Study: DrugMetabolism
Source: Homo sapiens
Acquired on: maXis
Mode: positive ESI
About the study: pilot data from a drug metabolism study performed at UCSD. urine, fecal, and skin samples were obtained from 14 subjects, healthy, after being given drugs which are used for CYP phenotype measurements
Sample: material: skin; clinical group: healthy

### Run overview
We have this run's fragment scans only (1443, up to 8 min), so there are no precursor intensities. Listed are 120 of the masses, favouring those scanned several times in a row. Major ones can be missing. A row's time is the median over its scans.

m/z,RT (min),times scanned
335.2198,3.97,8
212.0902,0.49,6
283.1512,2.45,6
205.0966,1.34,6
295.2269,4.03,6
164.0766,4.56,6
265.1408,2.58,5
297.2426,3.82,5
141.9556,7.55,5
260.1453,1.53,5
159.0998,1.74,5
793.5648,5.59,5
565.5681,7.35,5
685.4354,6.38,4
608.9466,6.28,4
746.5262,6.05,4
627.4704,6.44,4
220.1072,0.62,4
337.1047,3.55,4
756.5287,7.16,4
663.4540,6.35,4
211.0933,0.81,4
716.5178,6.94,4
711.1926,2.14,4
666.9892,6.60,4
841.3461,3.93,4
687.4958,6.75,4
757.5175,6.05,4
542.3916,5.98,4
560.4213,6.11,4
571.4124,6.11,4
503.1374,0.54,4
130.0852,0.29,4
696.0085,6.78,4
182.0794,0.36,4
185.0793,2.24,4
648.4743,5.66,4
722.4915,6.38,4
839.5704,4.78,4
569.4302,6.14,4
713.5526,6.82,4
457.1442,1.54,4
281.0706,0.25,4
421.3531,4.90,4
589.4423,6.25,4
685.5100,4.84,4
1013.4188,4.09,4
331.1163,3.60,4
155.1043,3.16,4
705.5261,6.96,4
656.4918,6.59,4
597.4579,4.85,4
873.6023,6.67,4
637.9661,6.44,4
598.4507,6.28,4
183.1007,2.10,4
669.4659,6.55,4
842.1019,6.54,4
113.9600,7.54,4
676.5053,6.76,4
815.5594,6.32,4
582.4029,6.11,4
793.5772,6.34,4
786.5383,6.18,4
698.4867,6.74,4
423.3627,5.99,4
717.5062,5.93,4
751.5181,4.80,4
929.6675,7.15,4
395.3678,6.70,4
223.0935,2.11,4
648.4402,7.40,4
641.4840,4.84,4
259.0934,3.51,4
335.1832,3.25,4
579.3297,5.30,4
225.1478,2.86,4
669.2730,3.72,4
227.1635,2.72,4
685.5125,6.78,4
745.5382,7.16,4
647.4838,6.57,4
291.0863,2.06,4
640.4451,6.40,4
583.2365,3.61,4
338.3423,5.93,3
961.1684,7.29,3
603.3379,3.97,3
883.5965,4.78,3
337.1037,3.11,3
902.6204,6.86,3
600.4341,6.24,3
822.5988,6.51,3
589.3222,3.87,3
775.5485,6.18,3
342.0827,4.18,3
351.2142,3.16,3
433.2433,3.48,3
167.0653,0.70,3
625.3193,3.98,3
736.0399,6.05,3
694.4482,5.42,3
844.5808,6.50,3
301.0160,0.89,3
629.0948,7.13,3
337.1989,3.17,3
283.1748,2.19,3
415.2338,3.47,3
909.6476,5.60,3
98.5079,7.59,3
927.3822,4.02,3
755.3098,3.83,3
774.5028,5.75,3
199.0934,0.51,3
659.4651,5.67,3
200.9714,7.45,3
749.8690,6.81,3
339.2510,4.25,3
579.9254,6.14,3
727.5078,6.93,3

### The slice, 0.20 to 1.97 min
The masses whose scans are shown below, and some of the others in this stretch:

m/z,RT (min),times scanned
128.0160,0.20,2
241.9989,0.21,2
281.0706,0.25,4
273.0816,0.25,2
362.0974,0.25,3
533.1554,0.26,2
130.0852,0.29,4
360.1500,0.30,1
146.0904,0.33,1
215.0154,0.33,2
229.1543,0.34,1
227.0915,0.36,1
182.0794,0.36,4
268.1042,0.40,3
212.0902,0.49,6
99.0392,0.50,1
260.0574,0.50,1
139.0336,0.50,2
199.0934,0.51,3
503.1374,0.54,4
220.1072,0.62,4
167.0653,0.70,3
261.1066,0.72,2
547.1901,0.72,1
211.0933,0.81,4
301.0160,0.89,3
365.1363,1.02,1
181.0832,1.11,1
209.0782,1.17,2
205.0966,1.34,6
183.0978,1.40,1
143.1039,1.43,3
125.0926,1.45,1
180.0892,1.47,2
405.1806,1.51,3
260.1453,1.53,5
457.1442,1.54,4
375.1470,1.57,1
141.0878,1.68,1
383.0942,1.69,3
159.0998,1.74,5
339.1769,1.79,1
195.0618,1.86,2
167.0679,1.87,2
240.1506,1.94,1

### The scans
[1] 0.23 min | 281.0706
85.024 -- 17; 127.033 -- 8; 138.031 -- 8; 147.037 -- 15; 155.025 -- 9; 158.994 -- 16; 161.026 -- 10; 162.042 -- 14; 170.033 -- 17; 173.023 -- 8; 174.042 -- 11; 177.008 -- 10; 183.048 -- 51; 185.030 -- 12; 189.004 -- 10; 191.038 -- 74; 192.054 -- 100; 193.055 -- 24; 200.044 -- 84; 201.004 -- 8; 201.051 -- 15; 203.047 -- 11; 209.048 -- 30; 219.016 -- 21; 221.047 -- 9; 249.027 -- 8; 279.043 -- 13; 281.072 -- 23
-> Probably not a sample metabolite as such: calcium adduct ion, CaC12H17O5+. Confidence 0.55.

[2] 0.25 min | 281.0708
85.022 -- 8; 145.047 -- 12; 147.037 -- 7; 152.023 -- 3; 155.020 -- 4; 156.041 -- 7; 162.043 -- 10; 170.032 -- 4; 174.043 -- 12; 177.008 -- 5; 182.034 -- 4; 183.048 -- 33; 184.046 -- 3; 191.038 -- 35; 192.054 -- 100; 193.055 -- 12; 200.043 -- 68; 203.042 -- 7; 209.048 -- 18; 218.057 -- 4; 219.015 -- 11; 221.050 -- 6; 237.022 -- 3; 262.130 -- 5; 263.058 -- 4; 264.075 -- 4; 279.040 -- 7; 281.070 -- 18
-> Probably not a sample metabolite as such: calcium adduct ion, CaC12H17O5+. Confidence 0.55.

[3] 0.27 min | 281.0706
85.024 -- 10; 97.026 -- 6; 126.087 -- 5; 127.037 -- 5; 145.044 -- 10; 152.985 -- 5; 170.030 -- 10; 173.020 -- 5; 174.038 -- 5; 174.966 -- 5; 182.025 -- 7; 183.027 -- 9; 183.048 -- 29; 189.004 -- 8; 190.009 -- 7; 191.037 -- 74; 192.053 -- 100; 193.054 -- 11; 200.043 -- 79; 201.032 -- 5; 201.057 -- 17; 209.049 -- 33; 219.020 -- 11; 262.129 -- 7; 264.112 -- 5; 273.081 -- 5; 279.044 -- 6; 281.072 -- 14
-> Probably not a sample metabolite as such: calcium adduct ion, CaC12H17O5+. Confidence 0.55.

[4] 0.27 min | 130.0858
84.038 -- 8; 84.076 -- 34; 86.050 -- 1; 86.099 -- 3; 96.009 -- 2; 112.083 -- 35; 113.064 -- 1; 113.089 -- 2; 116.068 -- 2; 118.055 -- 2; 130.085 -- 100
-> Ion formula probably C6H12NO2+.

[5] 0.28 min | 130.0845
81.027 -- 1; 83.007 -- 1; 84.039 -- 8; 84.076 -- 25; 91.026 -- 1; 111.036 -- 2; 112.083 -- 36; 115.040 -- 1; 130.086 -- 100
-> Ion formula probably C6H12NO2+.

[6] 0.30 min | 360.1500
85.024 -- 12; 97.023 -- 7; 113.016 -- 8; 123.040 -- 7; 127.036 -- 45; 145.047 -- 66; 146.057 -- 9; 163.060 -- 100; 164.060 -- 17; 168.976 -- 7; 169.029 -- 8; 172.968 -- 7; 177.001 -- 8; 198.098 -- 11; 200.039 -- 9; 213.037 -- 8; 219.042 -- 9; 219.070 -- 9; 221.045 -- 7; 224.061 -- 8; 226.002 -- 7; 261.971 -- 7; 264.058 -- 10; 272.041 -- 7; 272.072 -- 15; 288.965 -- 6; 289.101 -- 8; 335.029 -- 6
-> C12H26NO11+; most likely C12H22O11 as [M+NH4]+. No structure assigned. Much of the strong signal is not assigned to this ion.

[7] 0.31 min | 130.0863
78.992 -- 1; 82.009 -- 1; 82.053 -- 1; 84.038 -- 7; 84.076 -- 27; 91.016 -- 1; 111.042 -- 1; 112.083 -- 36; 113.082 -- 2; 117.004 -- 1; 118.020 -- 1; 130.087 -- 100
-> Ion formula probably C6H12NO2+. This scan alone may not settle the call.

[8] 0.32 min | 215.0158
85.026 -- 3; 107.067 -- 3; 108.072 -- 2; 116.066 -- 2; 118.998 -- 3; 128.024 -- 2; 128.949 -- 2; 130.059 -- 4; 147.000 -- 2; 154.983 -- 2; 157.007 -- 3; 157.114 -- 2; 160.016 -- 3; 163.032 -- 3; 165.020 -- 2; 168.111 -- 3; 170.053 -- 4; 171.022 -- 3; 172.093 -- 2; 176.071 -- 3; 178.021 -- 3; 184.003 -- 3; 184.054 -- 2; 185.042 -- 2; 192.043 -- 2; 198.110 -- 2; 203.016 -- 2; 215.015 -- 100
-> Ion formula probably C6H8NaO7+. Another ion of the same compound would help confirm this.

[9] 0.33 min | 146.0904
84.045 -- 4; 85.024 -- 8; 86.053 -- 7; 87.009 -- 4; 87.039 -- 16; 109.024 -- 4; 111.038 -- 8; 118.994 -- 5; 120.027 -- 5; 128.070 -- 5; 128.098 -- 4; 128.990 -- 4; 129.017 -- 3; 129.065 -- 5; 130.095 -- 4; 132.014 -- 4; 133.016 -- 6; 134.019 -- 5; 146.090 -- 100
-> Unknown.

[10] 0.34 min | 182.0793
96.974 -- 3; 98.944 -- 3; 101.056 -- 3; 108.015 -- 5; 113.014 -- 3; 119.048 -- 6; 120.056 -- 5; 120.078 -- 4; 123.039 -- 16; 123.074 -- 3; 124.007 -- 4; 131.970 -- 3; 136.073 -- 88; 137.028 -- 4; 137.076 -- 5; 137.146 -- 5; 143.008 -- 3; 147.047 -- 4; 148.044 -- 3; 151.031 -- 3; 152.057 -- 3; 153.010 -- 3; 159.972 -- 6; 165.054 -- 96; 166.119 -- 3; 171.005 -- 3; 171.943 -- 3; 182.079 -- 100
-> The ion is C9H12NO3+. This scan alone may not settle the call.

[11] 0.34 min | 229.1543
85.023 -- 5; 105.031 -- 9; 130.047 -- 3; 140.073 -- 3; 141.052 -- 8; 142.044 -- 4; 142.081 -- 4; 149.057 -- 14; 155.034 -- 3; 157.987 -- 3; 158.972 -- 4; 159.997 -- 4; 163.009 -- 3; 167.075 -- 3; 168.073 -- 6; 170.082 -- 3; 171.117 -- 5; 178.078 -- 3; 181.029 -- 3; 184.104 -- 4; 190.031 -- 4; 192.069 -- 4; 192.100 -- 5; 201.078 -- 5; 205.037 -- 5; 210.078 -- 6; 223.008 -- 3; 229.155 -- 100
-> Ion formula probably C11H21N2O3+. This spectrum alone may not be enough to confirm it.

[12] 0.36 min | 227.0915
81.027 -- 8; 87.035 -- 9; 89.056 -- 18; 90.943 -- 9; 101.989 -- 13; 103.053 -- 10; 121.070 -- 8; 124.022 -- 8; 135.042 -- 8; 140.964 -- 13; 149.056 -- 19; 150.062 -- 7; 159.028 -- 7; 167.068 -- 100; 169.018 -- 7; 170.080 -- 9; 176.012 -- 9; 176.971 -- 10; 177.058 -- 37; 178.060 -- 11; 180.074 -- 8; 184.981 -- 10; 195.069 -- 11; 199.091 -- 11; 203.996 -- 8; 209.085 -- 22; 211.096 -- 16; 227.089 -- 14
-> The ion is C11H15O5+.

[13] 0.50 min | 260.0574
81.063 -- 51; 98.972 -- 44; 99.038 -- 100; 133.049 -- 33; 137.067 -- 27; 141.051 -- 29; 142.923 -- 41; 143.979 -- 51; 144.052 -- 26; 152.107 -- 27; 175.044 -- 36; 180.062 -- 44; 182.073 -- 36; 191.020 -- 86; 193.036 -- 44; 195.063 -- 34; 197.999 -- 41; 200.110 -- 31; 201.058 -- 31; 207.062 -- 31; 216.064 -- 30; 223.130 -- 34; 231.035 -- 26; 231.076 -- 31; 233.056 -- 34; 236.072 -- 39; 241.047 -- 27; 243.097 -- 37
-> Ion formula probably C10H14NO5S+. This scan alone may not settle the call. Much of the strong signal is not assigned to this ion.

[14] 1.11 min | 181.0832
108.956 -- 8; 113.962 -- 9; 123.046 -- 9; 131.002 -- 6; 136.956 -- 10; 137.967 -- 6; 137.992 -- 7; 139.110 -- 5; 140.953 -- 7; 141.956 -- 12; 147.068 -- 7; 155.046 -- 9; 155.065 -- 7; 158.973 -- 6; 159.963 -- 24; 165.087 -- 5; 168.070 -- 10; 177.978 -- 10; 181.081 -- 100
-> The ion is C8H14NaO3+. Another ion of the same compound would help confirm this.

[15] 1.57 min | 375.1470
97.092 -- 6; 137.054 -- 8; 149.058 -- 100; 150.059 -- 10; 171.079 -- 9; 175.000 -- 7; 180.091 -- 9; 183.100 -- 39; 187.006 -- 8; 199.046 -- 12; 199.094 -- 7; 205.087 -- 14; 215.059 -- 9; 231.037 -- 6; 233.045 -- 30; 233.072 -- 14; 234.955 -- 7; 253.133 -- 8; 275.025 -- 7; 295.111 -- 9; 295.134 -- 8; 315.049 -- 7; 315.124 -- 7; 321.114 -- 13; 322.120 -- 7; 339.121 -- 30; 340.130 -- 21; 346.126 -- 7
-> Candidate ion formulas, none certain: C19H24N2O4P+, score 0.18. Neutral losses: 3 H2O to 321.114.

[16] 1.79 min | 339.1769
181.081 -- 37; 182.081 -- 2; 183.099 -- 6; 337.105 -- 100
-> Ion formula probably C16H28NaO6+. Much of the strong signal is not assigned to this ion.

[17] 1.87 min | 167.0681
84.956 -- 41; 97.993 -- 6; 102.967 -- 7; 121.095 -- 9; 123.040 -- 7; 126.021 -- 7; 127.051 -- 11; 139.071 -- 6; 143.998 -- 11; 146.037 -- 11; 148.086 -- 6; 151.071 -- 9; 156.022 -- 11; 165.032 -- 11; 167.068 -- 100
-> Ion formula probably C7H12NaO3+. Another ion of the same compound would help confirm this.

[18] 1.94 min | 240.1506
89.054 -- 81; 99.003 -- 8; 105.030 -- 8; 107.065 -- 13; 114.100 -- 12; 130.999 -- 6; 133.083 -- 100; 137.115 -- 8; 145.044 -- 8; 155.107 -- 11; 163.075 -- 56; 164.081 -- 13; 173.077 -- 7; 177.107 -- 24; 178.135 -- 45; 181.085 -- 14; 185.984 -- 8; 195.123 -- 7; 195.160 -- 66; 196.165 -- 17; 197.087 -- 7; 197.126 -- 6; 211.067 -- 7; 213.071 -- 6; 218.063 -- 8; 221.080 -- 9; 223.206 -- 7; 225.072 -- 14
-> Low-mass fragments fit 114.100 C5H12N3+.

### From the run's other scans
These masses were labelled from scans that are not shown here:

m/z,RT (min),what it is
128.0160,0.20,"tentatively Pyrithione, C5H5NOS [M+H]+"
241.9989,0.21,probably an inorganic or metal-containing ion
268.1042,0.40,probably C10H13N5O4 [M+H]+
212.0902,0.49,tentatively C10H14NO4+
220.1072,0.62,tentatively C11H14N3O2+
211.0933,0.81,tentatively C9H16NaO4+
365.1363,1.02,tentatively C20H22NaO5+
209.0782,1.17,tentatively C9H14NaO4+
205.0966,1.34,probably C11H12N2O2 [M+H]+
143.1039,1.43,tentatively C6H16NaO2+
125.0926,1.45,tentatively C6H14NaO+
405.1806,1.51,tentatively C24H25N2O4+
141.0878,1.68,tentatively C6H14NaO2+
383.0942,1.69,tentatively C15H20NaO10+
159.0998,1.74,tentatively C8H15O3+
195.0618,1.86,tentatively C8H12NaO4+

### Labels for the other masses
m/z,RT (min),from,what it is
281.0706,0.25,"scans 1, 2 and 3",probably a calcium adduct ion
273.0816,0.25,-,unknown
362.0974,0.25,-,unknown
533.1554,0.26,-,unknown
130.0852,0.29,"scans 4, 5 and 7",tentatively C6H12NO2+
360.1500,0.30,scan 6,probably C12H22O11 [M+NH4]+ (the spectrum may be mixed)
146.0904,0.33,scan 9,unknown
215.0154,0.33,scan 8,tentatively C6H8NaO7+
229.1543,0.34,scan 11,tentatively C11H21N2O3+
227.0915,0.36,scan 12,probably C11H15O5+
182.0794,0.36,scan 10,probably C9H12NO3+
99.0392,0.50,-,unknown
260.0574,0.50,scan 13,tentatively C10H14NO5S+ (the spectrum may be mixed)
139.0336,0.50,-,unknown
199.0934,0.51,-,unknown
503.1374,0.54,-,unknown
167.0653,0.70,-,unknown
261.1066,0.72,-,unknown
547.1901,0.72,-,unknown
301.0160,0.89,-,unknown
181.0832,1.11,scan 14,probably C8H14NaO3+
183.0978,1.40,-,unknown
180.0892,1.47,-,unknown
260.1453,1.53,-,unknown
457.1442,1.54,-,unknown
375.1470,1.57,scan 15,unknown
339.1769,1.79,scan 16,tentatively C16H28NaO6+ (the spectrum may be mixed)
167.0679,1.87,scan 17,tentatively C7H12NaO3+
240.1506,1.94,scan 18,unknown